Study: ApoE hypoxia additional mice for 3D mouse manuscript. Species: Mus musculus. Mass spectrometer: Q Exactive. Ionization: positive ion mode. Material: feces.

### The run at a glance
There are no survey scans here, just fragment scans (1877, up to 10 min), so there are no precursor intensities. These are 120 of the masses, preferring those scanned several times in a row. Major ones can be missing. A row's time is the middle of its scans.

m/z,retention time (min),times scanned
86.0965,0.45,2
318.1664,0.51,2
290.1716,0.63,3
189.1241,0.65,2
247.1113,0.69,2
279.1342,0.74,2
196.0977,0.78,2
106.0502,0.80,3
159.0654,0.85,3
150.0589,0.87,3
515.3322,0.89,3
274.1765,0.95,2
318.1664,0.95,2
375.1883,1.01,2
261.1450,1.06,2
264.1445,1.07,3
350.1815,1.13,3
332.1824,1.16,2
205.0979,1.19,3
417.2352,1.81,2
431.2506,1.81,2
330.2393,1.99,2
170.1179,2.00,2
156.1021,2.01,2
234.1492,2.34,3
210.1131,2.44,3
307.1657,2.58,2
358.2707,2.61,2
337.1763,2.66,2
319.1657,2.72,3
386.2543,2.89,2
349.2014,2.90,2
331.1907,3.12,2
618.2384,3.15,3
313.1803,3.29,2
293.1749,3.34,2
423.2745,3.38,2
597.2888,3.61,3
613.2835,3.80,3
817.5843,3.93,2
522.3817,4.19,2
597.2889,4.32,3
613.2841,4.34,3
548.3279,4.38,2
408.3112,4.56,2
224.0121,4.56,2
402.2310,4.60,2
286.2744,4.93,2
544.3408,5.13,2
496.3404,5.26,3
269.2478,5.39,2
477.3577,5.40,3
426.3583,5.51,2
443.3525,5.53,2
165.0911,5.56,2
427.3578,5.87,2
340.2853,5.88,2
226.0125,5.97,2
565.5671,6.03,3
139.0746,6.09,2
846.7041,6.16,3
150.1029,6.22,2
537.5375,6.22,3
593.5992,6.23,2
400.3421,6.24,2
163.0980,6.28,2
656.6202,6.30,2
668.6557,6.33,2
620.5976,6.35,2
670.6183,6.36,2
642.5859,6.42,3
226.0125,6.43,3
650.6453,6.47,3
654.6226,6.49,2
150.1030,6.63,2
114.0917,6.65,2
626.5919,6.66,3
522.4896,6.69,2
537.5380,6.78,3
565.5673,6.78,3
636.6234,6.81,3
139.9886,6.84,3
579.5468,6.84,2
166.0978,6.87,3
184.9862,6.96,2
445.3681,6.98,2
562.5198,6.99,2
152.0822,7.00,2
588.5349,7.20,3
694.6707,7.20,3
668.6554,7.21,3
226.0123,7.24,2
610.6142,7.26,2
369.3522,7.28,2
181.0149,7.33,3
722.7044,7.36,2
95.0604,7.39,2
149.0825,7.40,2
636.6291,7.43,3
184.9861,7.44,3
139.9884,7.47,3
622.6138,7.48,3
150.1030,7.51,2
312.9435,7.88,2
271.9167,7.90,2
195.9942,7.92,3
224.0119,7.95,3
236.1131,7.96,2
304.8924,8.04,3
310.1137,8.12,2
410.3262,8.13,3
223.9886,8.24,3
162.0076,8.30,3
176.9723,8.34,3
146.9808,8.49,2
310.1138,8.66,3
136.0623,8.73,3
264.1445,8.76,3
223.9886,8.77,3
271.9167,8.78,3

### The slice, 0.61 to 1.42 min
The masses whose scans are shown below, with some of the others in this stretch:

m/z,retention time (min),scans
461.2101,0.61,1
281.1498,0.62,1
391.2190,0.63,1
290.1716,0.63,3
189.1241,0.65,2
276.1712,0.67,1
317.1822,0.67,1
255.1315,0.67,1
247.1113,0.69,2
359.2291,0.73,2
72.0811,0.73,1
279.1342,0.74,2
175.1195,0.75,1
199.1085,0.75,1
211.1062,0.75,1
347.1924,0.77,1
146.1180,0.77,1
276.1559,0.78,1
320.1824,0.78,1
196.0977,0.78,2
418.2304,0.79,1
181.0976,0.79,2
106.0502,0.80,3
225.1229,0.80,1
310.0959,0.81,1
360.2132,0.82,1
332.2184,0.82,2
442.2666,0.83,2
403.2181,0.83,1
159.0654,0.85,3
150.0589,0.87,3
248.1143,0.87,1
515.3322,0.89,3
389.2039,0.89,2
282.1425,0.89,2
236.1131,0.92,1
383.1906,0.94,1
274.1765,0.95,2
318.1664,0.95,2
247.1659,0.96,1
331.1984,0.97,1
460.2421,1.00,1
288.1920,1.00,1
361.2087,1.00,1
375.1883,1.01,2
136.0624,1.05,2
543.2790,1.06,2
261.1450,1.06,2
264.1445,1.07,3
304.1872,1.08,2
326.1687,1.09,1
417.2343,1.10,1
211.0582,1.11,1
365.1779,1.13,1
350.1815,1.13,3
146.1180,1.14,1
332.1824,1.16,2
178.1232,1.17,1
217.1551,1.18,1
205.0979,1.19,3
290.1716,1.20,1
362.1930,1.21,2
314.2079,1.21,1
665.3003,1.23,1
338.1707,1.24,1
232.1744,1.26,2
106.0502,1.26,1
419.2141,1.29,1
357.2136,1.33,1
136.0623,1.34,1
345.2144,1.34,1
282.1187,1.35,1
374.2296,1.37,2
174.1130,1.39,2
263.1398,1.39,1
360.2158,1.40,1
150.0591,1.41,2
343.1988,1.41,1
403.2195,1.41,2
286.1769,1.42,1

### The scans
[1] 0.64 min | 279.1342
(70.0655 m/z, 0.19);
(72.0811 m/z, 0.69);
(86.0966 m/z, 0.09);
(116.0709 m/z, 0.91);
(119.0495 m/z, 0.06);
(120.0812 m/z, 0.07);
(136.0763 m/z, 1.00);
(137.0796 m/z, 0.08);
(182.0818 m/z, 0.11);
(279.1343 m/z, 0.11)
[M+H]+, C14H18N2O4, NC(Cc1ccc(O)cc1)C(=O)N1CCCC1C(=O)O, tyrosyl-proline [level 2]. Compound class: Carboxylic acids and derivatives.
Peaks:
- 70.0655: C4H8N+ pyrrolinium (proline/pyrrolidine immonium)
- 72.0811: C4H10N+
- 86.0966: C5H12N+
- 116.0709: C5H10NO2+ (*N1CCCC1C(=O)O)
- 119.0495: C8H7O+
- 120.0812: C8H10N+ phenylalanine immonium
- 136.0763: C8H10NO+ tyrosine immonium
- 279.1343: C14H19N2O4+ (precursor)

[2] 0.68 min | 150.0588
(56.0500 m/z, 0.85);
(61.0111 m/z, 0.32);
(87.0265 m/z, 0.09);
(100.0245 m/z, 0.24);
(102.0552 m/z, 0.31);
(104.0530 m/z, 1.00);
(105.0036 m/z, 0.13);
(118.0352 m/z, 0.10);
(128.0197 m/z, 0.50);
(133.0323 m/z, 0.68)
Tentative: Methionine (C5H11NO2S, [M+H]+), CSCCC(N)C(=O)O, or a close isomer. Class: Organic acids and derivatives > Carboxylic acids and derivatives.
Peaks:
- 56.0500: C3H6N+ loss of C2H6O2S
- 61.0111: C2H5S+ loss of C3H7NO2
- 87.0265: C4H7S+ loss of CH5NO2
- 102.0552: C4H8NO2+ loss of CH4S
- 104.0530: C4H10NS+ loss of CH2O2
- 133.0323: C5H9O2S+ loss of NH3

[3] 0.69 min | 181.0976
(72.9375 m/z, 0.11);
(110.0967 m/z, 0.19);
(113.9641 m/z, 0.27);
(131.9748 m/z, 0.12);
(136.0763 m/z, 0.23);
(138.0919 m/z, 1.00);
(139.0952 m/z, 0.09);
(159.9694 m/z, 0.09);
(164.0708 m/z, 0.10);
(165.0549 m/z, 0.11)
Ion formula C9H13N2O2+; adduct and structure open.
Peaks:
- 110.0967: C7H12N+ loss of C2HNO2
- 136.0763: C8H10NO+ loss of CH3NO
- 138.0919: C8H12NO+ loss of HNCO
- 164.0708: C9H10NO2+ loss of NH3

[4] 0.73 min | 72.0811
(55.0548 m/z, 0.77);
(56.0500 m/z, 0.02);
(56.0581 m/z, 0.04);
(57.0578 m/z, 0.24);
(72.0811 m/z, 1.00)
Best ion formula, uncertain: C4H10N+. Possibly formed in the source.
Peaks:
- 55.0548: C4H7+ loss of NH3
- 72.0811: C4H10N+ (precursor)

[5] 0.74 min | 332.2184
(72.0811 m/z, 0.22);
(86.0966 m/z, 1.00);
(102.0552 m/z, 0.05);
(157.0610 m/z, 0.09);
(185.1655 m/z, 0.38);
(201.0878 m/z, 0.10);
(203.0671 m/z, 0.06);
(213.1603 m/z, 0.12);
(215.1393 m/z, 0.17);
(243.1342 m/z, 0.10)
Ion C15H30N3O5+, likely [M+H]+ of C15H29N3O5; structure open.
Peaks:
- 72.0811: C4H10N+
- 86.0966: C5H12N+
- 102.0552: C4H8NO2+
- 157.0610: C6H9N2O3+
- 185.1655: C10H21N2O+
- 201.0878: C8H13N2O4+
- 203.0671: C7H11N2O5+
- 213.1603: C11H21N2O2+
- 215.1393: C10H19N2O3+
- 243.1342: C11H19N2O4+ loss of C4H11NO

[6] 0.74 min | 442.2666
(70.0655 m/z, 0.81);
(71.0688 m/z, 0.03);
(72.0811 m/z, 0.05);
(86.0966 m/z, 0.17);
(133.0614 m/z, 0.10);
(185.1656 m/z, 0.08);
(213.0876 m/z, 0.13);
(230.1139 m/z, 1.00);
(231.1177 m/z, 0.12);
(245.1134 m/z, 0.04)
Ion C20H36N5O6+, likely [M+H]+ of C20H35N5O6; structure open.
Chance of each structure for C20H35N5O6 [M+H]+:
- CC(C)CC(N)C(=O)NC(C(=O)N1CCCC1C(=O)NC(CC(N)=O)C(=O)O)C(C)C (in silico) (7%)
- CCC(C)C(N)C(=O)NC(C(=O)N1CCCC1C(=O)NC(CC(N)=O)C(=O)O)C(C)C (in silico) (4%)
- none of these (89%)
Peaks:
- 70.0655: C4H8N+
- 72.0811: C4H10N+
- 86.0966: C5H12N+
- 133.0614: C4H9N2O3+
- 185.1656: C10H21N2O+
- 213.0876: C9H13N2O4+
- 230.1139: C9H16N3O4+
- 245.1134: C10H17N2O5+

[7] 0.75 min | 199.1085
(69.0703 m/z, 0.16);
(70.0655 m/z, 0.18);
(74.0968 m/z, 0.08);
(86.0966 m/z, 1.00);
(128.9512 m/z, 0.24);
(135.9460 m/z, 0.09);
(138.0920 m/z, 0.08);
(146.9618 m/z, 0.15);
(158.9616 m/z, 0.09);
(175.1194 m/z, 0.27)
Best ion formula, uncertain: C9H15N2O3+. This spectrum alone may not be enough to confirm it.
Peaks:
- 69.0703: C5H9+
- 70.0655: C4H8N+
- 74.0968: C4H12N+
- 86.0966: C5H12N+
- 138.0920: C8H12NO+ loss of CH3NO2

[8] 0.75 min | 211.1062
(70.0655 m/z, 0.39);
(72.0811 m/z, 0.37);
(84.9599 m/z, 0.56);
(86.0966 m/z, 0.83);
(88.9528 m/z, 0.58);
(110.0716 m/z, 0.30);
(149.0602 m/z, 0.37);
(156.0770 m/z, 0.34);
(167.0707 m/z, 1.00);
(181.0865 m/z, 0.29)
Ion formula C8H16N2NaO3+; adduct and structure open. This ion alone may not settle the call. Much of the strong signal is not assigned to this ion.

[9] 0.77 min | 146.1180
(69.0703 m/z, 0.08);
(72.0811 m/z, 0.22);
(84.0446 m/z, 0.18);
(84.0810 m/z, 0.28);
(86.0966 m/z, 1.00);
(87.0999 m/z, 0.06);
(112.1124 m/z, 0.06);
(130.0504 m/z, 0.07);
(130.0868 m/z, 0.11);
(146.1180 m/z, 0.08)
Ion formula C7H16NO2+; adduct and structure open. Likely class: Carboxylic acids and derivatives.
Peaks:
- 69.0703: C5H9+ loss of C2H7NO2
- 72.0811: C4H10N+ loss of C3H6O2
- 84.0446: C4H6NO+
- 84.0810: C5H10N+ loss of C2H6O2
- 86.0966: C5H12N+ loss of C2H4O2
- 130.0868: C6H12NO2+ loss of CH4
- 146.1180: C7H16NO2+ (precursor)

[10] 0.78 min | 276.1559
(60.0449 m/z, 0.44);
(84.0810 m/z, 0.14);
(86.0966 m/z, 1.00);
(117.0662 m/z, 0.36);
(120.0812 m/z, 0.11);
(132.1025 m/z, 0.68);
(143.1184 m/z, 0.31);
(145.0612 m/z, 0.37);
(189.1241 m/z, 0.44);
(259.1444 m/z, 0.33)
Ion C11H22N3O5+, likely [M+H]+ of C11H21N3O5; structure open. Likely class: Carboxylic acids and derivatives.
Chance of each structure for C11H21N3O5 [M+H]+:
- Ser-Gly-Leu, CC(C)CC(NC(=O)CNC(=O)C(N)CO)C(=O)O (45%)
- Ser-Gly-Ile, CCC(C)C(NC(=O)CNC(=O)C(N)CO)C(=O)O (5%)
- none of these (50%)
Peaks:
- 60.0449: C2H6NO+
- 84.0810: C5H10N+
- 86.0966: C5H12N+
- 117.0662: C4H9N2O2+
- 120.0812: C8H10N+
- 132.1025: C6H14NO2+
- 143.1184: C7H15N2O+
- 145.0612: C5H9N2O3+
- 189.1241: C8H17N2O3+ loss of C3H5NO2

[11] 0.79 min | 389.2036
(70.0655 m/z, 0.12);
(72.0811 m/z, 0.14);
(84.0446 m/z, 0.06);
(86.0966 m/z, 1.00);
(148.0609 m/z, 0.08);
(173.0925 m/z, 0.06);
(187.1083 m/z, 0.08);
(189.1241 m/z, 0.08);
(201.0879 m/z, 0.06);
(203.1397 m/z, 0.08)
Ion C16H29N4O7+, likely [M+H]+ of C16H28N4O7; structure open.
Peaks:
- 70.0655: C4H8N+
- 72.0811: C4H10N+
- 84.0446: C4H6NO+
- 86.0966: C5H12N+
- 148.0609: C5H10NO4+
- 173.0925: C7H13N2O3+
- 187.1083: C8H15N2O3+
- 189.1241: C8H17N2O3+
- 201.0879: C8H13N2O4+
- 203.1397: C9H19N2O3+

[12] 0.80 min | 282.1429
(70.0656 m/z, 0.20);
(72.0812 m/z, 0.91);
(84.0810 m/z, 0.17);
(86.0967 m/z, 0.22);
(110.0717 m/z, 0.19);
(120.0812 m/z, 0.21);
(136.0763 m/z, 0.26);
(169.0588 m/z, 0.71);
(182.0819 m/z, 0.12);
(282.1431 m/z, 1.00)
Ion C11H21N3NaO4+, likely [M+Na]+ of C11H21N3O4; structure open. Likely class: Carboxylic acids and derivatives. This ion alone may not settle the call.
Peaks:
- 70.0656: C4H8N+
- 72.0812: C4H10N+
- 84.0810: C5H10N+
- 86.0967: C5H12N+
- 110.0717: C5H8N3+
- 120.0812: C8H10N+
- 136.0763: C8H10NO+
- 169.0588: C5H10N2NaO3+
- 182.0819: C9H12NO3+
- 282.1431: C11H21N3NaO4+ (precursor)

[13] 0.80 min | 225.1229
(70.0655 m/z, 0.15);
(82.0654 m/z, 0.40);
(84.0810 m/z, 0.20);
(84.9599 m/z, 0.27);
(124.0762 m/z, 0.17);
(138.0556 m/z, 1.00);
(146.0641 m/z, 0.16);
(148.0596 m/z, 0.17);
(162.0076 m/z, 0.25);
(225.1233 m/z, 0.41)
Ion C11H17N2O3+, likely [M+H]+ of C11H16N2O3; structure open.
Peaks:
- 70.0655: C4H8N+
- 82.0654: C5H8N+
- 84.0810: C5H10N+
- 124.0762: C7H10NO+
- 138.0556: C7H8NO2+ loss of C4H9NO
- 225.1233: C11H17N2O3+ (precursor)

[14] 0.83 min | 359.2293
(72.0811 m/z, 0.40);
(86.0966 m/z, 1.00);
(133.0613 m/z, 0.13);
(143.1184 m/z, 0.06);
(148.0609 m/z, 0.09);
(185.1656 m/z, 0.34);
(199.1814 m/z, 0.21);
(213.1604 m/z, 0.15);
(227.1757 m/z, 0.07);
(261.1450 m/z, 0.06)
Ion C16H31N4O5+, likely [M+H]+ of C16H30N4O5; structure open. Likely class: Polypeptides.
Peaks:
- 72.0811: C4H10N+
- 86.0966: C5H12N+
- 133.0613: C4H9N2O3+
- 143.1184: C7H15N2O+
- 148.0609: C5H10NO4+
- 185.1656: C10H21N2O+
- 199.1814: C11H23N2O+
- 213.1604: C11H21N2O2+
- 227.1757: C12H23N2O2+
- 261.1450: C11H21N2O5+ loss of C5H10N2

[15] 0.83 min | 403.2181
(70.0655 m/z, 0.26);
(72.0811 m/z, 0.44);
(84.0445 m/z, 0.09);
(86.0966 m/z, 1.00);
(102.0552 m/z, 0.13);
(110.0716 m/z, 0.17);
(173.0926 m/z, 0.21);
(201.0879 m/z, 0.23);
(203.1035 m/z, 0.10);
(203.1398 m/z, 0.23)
Ion C17H31N4O7+, likely [M+H]+ of C17H30N4O7; structure open.
Peaks:
- 70.0655: C4H8N+
- 72.0811: C4H10N+
- 84.0445: C4H6NO+
- 86.0966: C5H12N+
- 102.0552: C4H8NO2+
- 110.0716: C5H8N3+
- 173.0926: C7H13N2O3+
- 201.0879: C8H13N2O4+
- 203.1035: C8H15N2O4+
- 203.1398: C9H19N2O3+

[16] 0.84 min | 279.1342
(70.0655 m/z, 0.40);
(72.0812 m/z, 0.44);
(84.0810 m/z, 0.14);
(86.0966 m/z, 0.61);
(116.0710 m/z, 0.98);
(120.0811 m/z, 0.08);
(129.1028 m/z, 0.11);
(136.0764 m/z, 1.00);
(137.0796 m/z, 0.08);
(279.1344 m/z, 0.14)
[M+H]+ of C14H18N2O4. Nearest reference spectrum tyrosyl-proline, Oc1ccc(CC(N)C(=O)N2CCCC2C(=O)O)cc1; the fit is partial, so an isomer is as likely. Class: Organic acids and derivatives / Carboxylic acids and derivatives.
Peaks:
- 70.0655: C4H8N+
- 72.0812: C4H10N+
- 84.0810: C5H10N+
- 86.0966: C5H12N+
- 116.0710: C5H10NO2+
- 120.0811: C8H10N+
- 136.0764: C8H10NO+
- 279.1344: C14H19N2O4+ (precursor)

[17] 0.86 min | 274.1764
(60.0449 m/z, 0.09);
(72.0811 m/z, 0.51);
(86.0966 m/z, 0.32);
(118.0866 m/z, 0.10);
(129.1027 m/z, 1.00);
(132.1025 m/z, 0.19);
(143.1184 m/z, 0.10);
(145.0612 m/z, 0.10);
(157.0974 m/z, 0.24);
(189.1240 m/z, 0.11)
Ion C12H24N3O4+, likely [M+H]+ of C12H23N3O4; structure open. Likely class: Carboxylic acids and derivatives.
Peaks:
- 60.0449: C2H6NO+
- 72.0811: C4H10N+
- 86.0966: C5H12N+
- 118.0866: C5H12NO2+
- 129.1027: C6H13N2O+
- 132.1025: C6H14NO2+
- 143.1184: C7H15N2O+
- 145.0612: C5H9N2O3+
- 157.0974: C7H13N2O2+
- 189.1240: C8H17N2O3+ loss of C4H7NO

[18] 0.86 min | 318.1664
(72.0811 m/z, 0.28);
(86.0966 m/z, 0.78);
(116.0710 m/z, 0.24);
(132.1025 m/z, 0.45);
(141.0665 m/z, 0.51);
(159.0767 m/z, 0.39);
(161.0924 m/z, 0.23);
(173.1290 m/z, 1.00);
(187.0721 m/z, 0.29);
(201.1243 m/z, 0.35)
Ion C13H24N3O6+, likely [M+H]+ of C13H23N3O6; structure open.
Peaks:
- 72.0811: C4H10N+
- 86.0966: C5H12N+
- 116.0710: C5H10NO2+
- 132.1025: C6H14NO2+
- 141.0665: C6H9N2O2+
- 159.0767: C6H11N2O3+
- 161.0924: C6H13N2O3+
- 173.1290: C8H17N2O2+
- 187.0721: C7H11N2O4+
- 201.1243: C9H17N2O3+

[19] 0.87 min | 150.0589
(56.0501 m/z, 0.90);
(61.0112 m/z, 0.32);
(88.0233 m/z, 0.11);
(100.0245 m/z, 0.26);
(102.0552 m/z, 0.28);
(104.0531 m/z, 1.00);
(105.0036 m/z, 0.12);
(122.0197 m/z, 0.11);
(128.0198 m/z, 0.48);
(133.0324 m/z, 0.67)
[M+H]+ of C5H11NO2S: Methionine, CSCCC(N)C(=O)O. Likely class: Carboxylic acids and derivatives.
Chance of each structure for C5H11NO2S [M+H]+:
- Methionine, CSCCC(N)C(=O)O (96%)
- none of these (4%)
Peaks:
- 56.0501: C3H6N+ loss of C2H6O2S
- 61.0112: C2H5S+ loss of C3H7NO2
- 102.0552: C4H8NO2+ loss of CH4S
- 104.0531: C4H10NS+ loss of CH2O2
- 133.0324: C5H9O2S+ loss of NH3

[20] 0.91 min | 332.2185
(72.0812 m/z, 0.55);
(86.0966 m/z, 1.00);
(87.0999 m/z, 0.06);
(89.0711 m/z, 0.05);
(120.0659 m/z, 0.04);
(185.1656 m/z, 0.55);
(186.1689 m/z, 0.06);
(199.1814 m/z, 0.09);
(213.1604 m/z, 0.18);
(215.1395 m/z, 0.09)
Ion C15H30N3O5+, likely [M+H]+ of C15H29N3O5; structure open.
Chance of each structure for C15H29N3O5 [M+H]+:
- Leu-Val-Thr, CC(C)CC(N)C(=O)NC(C(=O)NC(C(=O)O)C(C)O)C(C)C (9%)
- Ile-Val-Thr, CCC(C)C(N)C(=O)NC(C(=O)NC(C(=O)O)C(C)O)C(C)C (3%)
- none of these (88%)
Peaks:
- 72.0812: C4H10N+
- 86.0966: C5H12N+
- 89.0711: C3H9N2O+
- 120.0659: C4H10NO3+
- 185.1656: C10H21N2O+
- 199.1814: C11H23N2O+
- 213.1604: C11H21N2O2+
- 215.1395: C10H19N2O3+

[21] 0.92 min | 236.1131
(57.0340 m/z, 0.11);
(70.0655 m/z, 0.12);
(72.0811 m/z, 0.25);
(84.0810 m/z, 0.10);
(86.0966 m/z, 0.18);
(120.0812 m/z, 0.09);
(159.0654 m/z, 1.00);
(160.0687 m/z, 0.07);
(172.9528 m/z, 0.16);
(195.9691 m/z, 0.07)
Ion formula C9H18NO6+; adduct and structure open.
Peaks:
- 57.0340: C3H5O+
- 159.0654: C7H11O4+ loss of C2H7NO2

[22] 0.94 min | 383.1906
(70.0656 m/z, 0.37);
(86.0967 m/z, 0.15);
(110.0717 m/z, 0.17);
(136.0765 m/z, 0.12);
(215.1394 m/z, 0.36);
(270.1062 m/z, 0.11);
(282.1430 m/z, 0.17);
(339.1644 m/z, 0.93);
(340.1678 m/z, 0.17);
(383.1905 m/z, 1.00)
Ion C15H28N4NaO6+, likely [M+Na]+ of C15H28N4O6; structure open.
Peaks:
- 70.0656: C4H8N+
- 86.0967: C5H12N+
- 110.0717: C5H8N3+
- 136.0765: C8H10NO+
- 215.1394: C10H19N2O3+
- 270.1062: C9H17N3NaO5+
- 282.1430: C11H21N3NaO4+
- 339.1644: C13H24N4NaO5+ loss of C2H4O
- 383.1905: C15H28N4NaO6+ (precursor)

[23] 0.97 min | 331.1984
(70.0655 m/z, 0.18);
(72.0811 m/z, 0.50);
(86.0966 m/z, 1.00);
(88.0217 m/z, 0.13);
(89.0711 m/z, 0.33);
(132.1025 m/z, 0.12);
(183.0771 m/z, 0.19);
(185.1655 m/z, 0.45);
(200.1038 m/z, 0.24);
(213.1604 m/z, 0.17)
Ion C14H27N4O5+, likely [M+H]+ of C14H26N4O5; structure open.
Chance of each structure for C14H26N4O5 [M+H]+:
- Ala-Gln-Ile, CCC(C)C(NC(=O)C(CCC(N)=O)NC(=O)C(C)N)C(=O)O (7%)
- Ala-Gln-Leu, CC(C)CC(NC(=O)C(CCC(N)=O)NC(=O)C(C)N)C(=O)O (5%)
- none of these (88%)
Peaks:
- 70.0655: C4H8N+
- 72.0811: C4H10N+
- 86.0966: C5H12N+
- 89.0711: C3H9N2O+
- 132.1025: C6H14NO2+
- 183.0771: C8H11N2O3+
- 185.1655: C10H21N2O+
- 200.1038: C8H14N3O3+
- 213.1604: C11H21N2O2+

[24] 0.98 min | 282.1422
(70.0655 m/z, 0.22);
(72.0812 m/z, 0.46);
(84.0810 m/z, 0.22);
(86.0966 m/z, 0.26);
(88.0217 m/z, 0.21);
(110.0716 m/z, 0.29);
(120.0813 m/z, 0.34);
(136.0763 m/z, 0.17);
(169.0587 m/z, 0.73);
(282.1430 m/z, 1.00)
Ion C11H21N3NaO4+, likely [M+Na]+ of C11H21N3O4; structure open.
Peaks:
- 70.0655: C4H8N+
- 72.0812: C4H10N+
- 84.0810: C5H10N+
- 86.0966: C5H12N+
- 110.0716: C5H8N3+
- 120.0813: C8H10N+
- 136.0763: C8H10NO+
- 169.0587: C5H10N2NaO3+
- 282.1430: C11H21N3NaO4+ (precursor)

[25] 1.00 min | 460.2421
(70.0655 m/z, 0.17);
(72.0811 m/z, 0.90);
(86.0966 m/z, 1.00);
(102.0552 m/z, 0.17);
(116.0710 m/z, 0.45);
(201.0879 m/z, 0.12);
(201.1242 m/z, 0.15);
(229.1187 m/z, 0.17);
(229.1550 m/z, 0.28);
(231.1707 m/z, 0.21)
Fragments with one fitting formula: 116.0710 C5H10NO2+, 102.0552 C4H8NO2+, 86.0966 C5H12N+, 72.0811 C4H10N+, 70.0655 C4H8N+.

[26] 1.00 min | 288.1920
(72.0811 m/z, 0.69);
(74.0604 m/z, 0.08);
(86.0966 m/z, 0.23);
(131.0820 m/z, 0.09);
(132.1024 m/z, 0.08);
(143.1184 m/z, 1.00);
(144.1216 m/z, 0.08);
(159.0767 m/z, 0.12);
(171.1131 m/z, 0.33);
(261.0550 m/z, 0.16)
Ion C13H26N3O4+, likely [M+H]+ of C13H25N3O4; structure open.
Chance of each structure for C13H25N3O4 [M+H]+:
- Ala-Val-Val, CC(N)C(=O)NC(C(=O)NC(C(=O)O)C(C)C)C(C)C (35%)
- Val-Ala-Val, CC(NC(=O)C(N)C(C)C)C(=O)NC(C(=O)O)C(C)C (4%)
- none of these (61%)
Peaks:
- 72.0811: C4H10N+
- 74.0604: C3H8NO+
- 86.0966: C5H12N+
- 131.0820: C5H11N2O2+
- 132.1024: C6H14NO2+
- 143.1184: C7H15N2O+
- 159.0767: C6H11N2O3+
- 171.1131: C8H15N2O2+

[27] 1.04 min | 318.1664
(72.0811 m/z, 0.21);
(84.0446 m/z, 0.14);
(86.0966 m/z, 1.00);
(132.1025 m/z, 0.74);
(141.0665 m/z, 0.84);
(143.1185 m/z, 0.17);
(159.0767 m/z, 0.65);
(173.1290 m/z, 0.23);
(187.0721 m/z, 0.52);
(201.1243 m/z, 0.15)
Ion C13H24N3O6+, likely [M+H]+ of C13H23N3O6; structure open.
Peaks:
- 72.0811: C4H10N+
- 84.0446: C4H6NO+
- 86.0966: C5H12N+
- 132.1025: C6H14NO2+
- 141.0665: C6H9N2O2+
- 143.1185: C7H15N2O+
- 159.0767: C6H11N2O3+
- 173.1290: C8H17N2O2+
- 187.0721: C7H11N2O4+
- 201.1243: C9H17N2O3+

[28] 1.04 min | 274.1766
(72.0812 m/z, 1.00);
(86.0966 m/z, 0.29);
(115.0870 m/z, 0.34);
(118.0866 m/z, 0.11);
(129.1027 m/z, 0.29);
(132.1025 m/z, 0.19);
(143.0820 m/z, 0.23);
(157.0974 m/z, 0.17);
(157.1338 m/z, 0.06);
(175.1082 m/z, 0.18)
Ion C12H24N3O4+, likely [M+H]+ of C12H23N3O4; structure open.
Peaks:
- 72.0812: C4H10N+
- 86.0966: C5H12N+
- 115.0870: C5H11N2O+
- 118.0866: C5H12NO2+
- 129.1027: C6H13N2O+
- 132.1025: C6H14NO2+
- 143.0820: C6H11N2O2+
- 157.0974: C7H13N2O2+
- 157.1338: C8H17N2O+
- 175.1082: C7H15N2O3+ loss of C5H9NO

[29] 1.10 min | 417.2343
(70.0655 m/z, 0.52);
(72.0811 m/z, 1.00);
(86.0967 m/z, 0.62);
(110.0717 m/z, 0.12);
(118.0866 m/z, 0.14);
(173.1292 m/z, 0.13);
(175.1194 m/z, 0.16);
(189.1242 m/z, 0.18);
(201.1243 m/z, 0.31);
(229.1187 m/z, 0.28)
Ion C18H33N4O7+, likely [M+H]+ of C18H32N4O7; structure open.
Peaks:
- 70.0655: C4H8N+
- 72.0811: C4H10N+
- 86.0967: C5H12N+
- 110.0717: C5H8N3+
- 118.0866: C5H12NO2+
- 173.1292: C8H17N2O2+
- 175.1194: C6H15N4O2+
- 189.1242: C8H17N2O3+
- 201.1243: C9H17N2O3+
- 229.1187: C10H17N2O4+

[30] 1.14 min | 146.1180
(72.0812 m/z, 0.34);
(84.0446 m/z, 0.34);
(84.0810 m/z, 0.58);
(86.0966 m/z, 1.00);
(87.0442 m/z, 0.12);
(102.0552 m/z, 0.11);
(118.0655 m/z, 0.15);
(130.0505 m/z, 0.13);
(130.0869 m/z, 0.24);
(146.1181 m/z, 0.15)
Ion formula C7H16NO2+; adduct and structure open. Likely class: Carboxylic acids and derivatives.
Peaks:
- 72.0812: C4H10N+ loss of C3H6O2
- 84.0446: C4H6NO+
- 84.0810: C5H10N+ loss of C2H6O2
- 86.0966: C5H12N+ loss of C2H4O2
- 87.0442: C4H7O2+ loss of C3H9N
- 102.0552: C4H8NO2+ loss of C3H8
- 130.0869: C6H12NO2+ loss of CH4
- 146.1181: C7H16NO2+ (precursor)

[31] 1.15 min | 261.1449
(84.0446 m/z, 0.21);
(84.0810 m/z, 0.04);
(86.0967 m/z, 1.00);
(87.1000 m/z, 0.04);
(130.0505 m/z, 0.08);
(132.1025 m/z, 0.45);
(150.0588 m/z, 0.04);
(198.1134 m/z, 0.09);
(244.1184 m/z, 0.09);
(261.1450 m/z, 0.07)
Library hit: gamma-Glutamylleucine; C11H20N2O5; [M+H]+; CC(C)CC(N=C(O)CCC(N)C(=O)O)C(=O)O. Stereochemistry is not determined. Compound class: Organic acids and derivatives / Carboxylic acids and derivatives.
Peaks:
- 84.0446: C4H6NO+
- 86.0967: C5H12N+
- 130.0505: C5H8NO3+
- 132.1025: C6H14NO2+
- 198.1134: C10H16NO3+ loss of CH5NO2
- 244.1184: C11H18NO5+ loss of NH3
- 261.1450: C11H21N2O5+ (precursor)

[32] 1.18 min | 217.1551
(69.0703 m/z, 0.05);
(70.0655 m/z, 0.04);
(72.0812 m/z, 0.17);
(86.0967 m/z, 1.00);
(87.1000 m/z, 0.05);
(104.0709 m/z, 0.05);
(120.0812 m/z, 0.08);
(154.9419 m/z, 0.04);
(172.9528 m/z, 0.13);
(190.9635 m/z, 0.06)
Ion C10H21N2O3+, likely [M+H]+ of C10H20N2O3; structure open. Likely class: Carboxylic acids and derivatives.
Peaks:
- 69.0703: C5H9+
- 70.0655: C4H8N+
- 72.0812: C4H10N+
- 86.0967: C5H12N+
- 104.0709: C4H10NO2+
- 120.0812: C8H10N+

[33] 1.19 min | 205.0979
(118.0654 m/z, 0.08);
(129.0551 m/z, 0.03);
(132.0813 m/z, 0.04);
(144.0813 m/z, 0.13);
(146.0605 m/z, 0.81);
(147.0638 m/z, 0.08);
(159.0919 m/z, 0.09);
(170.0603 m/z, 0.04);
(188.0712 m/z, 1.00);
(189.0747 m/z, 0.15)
Tryptophan, C11H12N2O2, [M+H]+, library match (level 2). SMILES NC(Cc1c[nH]c2ccccc12)C(=O)O Could also be O=C(O)CNCc1c[nH]c2ccccc12. Belongs to Organoheterocyclic compounds / Indoles and derivatives.
Peaks:
- 118.0654: C8H8N+ loss of C3H5NO2
- 132.0813: C9H10N+ loss of C2H3NO2
- 144.0813: C10H10N+ loss of CH3NO2
- 146.0605: C9H8NO+ loss of C2H5NO
- 159.0919: C10H11N2+ loss of CH2O2
- 170.0603: C11H8NO+ loss of H2O + NH3
- 188.0712: C11H10NO2+ loss of NH3

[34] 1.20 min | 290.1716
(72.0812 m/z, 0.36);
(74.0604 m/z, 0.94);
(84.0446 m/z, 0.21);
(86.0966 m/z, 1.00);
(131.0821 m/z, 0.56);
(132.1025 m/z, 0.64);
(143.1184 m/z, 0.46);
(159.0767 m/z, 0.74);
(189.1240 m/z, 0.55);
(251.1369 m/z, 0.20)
Ion C12H24N3O5+, likely [M+H]+ of C12H23N3O5; structure open. Likely class: Carboxylic acids and derivatives.
Chance of each structure for C12H23N3O5 [M+H]+:
- Thr-Gly-Leu, CC(C)CC(NC(=O)CNC(=O)C(N)C(C)O)C(=O)O (29%)
- Thr-Gly-Ile, CCC(C)C(NC(=O)CNC(=O)C(N)C(C)O)C(=O)O (13%)
- none of these (58%)
Peaks:
- 72.0812: C4H10N+
- 74.0604: C3H8NO+
- 84.0446: C4H6NO+
- 86.0966: C5H12N+
- 131.0821: C5H11N2O2+
- 132.1025: C6H14NO2+
- 143.1184: C7H15N2O+
- 159.0767: C6H11N2O3+
- 189.1240: C8H17N2O3+

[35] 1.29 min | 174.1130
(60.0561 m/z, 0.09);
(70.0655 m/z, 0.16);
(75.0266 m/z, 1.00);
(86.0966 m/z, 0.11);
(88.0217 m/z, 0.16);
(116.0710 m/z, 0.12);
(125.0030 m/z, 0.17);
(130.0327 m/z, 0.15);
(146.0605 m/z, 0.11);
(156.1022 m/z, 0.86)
Best ion formula, uncertain: C8H16NO3+. Much of the strong signal is not assigned to this ion.

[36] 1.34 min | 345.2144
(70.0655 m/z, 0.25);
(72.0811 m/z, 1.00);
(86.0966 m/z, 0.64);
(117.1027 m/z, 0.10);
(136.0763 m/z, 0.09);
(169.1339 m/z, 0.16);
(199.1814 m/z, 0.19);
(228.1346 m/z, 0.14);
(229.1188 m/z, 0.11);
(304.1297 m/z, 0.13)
Ion C15H29N4O5+, likely [M+H]+ of C15H28N4O5; structure open.
Peaks:
- 70.0655: C4H8N+
- 72.0811: C4H10N+
- 86.0966: C5H12N+
- 117.1027: C5H13N2O+
- 136.0763: C8H10NO+
- 169.1339: C9H17N2O+
- 199.1814: C11H23N2O+
- 228.1346: C10H18N3O3+
- 229.1188: C10H17N2O4+

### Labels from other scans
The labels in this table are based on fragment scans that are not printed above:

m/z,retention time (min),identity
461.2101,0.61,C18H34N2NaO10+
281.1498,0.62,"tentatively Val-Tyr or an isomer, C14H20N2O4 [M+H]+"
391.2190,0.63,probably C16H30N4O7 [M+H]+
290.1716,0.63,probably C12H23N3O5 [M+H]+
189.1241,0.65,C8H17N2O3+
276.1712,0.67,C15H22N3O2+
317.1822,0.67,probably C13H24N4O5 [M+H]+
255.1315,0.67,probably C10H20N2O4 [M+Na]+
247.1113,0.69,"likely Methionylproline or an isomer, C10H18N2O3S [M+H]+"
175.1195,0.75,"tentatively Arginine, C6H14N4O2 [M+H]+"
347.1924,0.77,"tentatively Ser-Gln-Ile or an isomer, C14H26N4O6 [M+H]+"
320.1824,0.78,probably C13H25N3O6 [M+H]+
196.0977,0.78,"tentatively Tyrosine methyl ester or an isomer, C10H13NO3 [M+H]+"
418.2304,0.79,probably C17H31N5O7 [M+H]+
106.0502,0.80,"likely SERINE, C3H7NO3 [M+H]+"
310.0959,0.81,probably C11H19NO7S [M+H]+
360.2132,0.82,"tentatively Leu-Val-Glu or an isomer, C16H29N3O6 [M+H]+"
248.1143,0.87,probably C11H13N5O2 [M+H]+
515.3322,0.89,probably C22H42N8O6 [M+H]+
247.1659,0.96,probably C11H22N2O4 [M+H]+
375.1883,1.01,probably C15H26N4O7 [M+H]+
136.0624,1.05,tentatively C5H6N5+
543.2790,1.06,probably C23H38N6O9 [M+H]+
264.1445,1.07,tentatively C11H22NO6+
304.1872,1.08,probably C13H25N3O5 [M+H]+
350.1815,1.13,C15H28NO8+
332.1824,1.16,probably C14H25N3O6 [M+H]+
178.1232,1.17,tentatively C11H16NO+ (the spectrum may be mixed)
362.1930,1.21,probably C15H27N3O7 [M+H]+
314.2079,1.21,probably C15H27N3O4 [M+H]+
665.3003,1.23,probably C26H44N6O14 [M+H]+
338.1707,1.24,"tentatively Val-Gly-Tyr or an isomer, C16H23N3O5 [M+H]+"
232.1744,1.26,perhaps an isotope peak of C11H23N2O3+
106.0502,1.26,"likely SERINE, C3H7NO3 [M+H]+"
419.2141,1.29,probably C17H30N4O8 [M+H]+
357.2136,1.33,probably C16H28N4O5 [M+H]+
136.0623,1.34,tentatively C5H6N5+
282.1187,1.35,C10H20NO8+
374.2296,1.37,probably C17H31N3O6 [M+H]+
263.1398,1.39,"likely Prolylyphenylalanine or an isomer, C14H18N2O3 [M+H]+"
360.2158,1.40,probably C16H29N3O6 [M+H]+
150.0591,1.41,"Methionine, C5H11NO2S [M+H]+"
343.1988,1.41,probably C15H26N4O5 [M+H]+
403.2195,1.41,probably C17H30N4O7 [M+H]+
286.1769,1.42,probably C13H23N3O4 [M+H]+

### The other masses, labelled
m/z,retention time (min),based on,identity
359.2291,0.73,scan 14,probably C16H30N4O5 [M+H]+
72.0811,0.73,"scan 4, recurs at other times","tentatively C4H10N+ (perhaps background, or a peak's tail)"
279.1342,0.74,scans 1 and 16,"putatively tyrosyl-proline, C14H18N2O4 [M+H]+"
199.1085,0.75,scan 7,tentatively C9H15N2O3+
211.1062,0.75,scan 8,probably C8H16N2NaO3+ (the spectrum may be mixed)
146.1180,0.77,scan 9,C7H16NO2+
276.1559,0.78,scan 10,probably C11H21N3O5 [M+H]+
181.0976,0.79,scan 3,C9H13N2O2+
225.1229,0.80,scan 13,probably C11H16N2O3 [M+H]+
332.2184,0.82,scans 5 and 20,probably C15H29N3O5 [M+H]+
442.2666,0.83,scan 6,probably C20H35N5O6 [M+H]+
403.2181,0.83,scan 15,probably C17H30N4O7 [M+H]+
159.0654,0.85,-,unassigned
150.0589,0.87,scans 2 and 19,"Methionine, C5H11NO2S [M+H]+"
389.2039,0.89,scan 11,probably C16H28N4O7 [M+H]+
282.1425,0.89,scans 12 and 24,probably C11H21N3O4 [M+Na]+
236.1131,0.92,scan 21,C9H18NO6+
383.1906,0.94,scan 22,probably C15H28N4O6 [M+Na]+
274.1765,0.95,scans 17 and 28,probably C12H23N3O4 [M+H]+
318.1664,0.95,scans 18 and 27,probably C13H23N3O6 [M+H]+
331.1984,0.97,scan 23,probably C14H26N4O5 [M+H]+
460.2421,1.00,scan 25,unassigned
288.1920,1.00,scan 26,probably C13H25N3O4 [M+H]+
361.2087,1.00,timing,probably [M+H]+ of the molecule that gives 383.1906 (C15H28N4O6)
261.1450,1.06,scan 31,"putatively gamma-Glutamylleucine or an isomer, C11H20N2O5 [M+H]+"
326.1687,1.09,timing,probably [M+Na]+ of the molecule that gives 304.1872 (C13H25N3O5)
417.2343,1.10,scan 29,probably C18H32N4O7 [M+H]+
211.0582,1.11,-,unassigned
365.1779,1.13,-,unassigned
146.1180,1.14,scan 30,C7H16NO2+
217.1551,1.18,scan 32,probably C10H20N2O3 [M+H]+
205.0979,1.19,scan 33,"putatively Tryptophan or an isomer, C11H12N2O2 [M+H]+"
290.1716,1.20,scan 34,probably C12H23N3O5 [M+H]+
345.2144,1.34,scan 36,probably C15H28N4O5 [M+H]+
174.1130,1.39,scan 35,tentatively C8H16NO3+ (the spectrum may be mixed)

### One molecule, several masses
- At 0.94 min, 2 masses probably come from one molecule, C15H28N4O6: 383.1906 [M+Na]+ and 361.2087 [M+H]+.
- At 1.08 min, 2 masses probably come from one molecule, C13H25N3O5: 304.1872 [M+H]+ and 326.1687 [M+Na]+.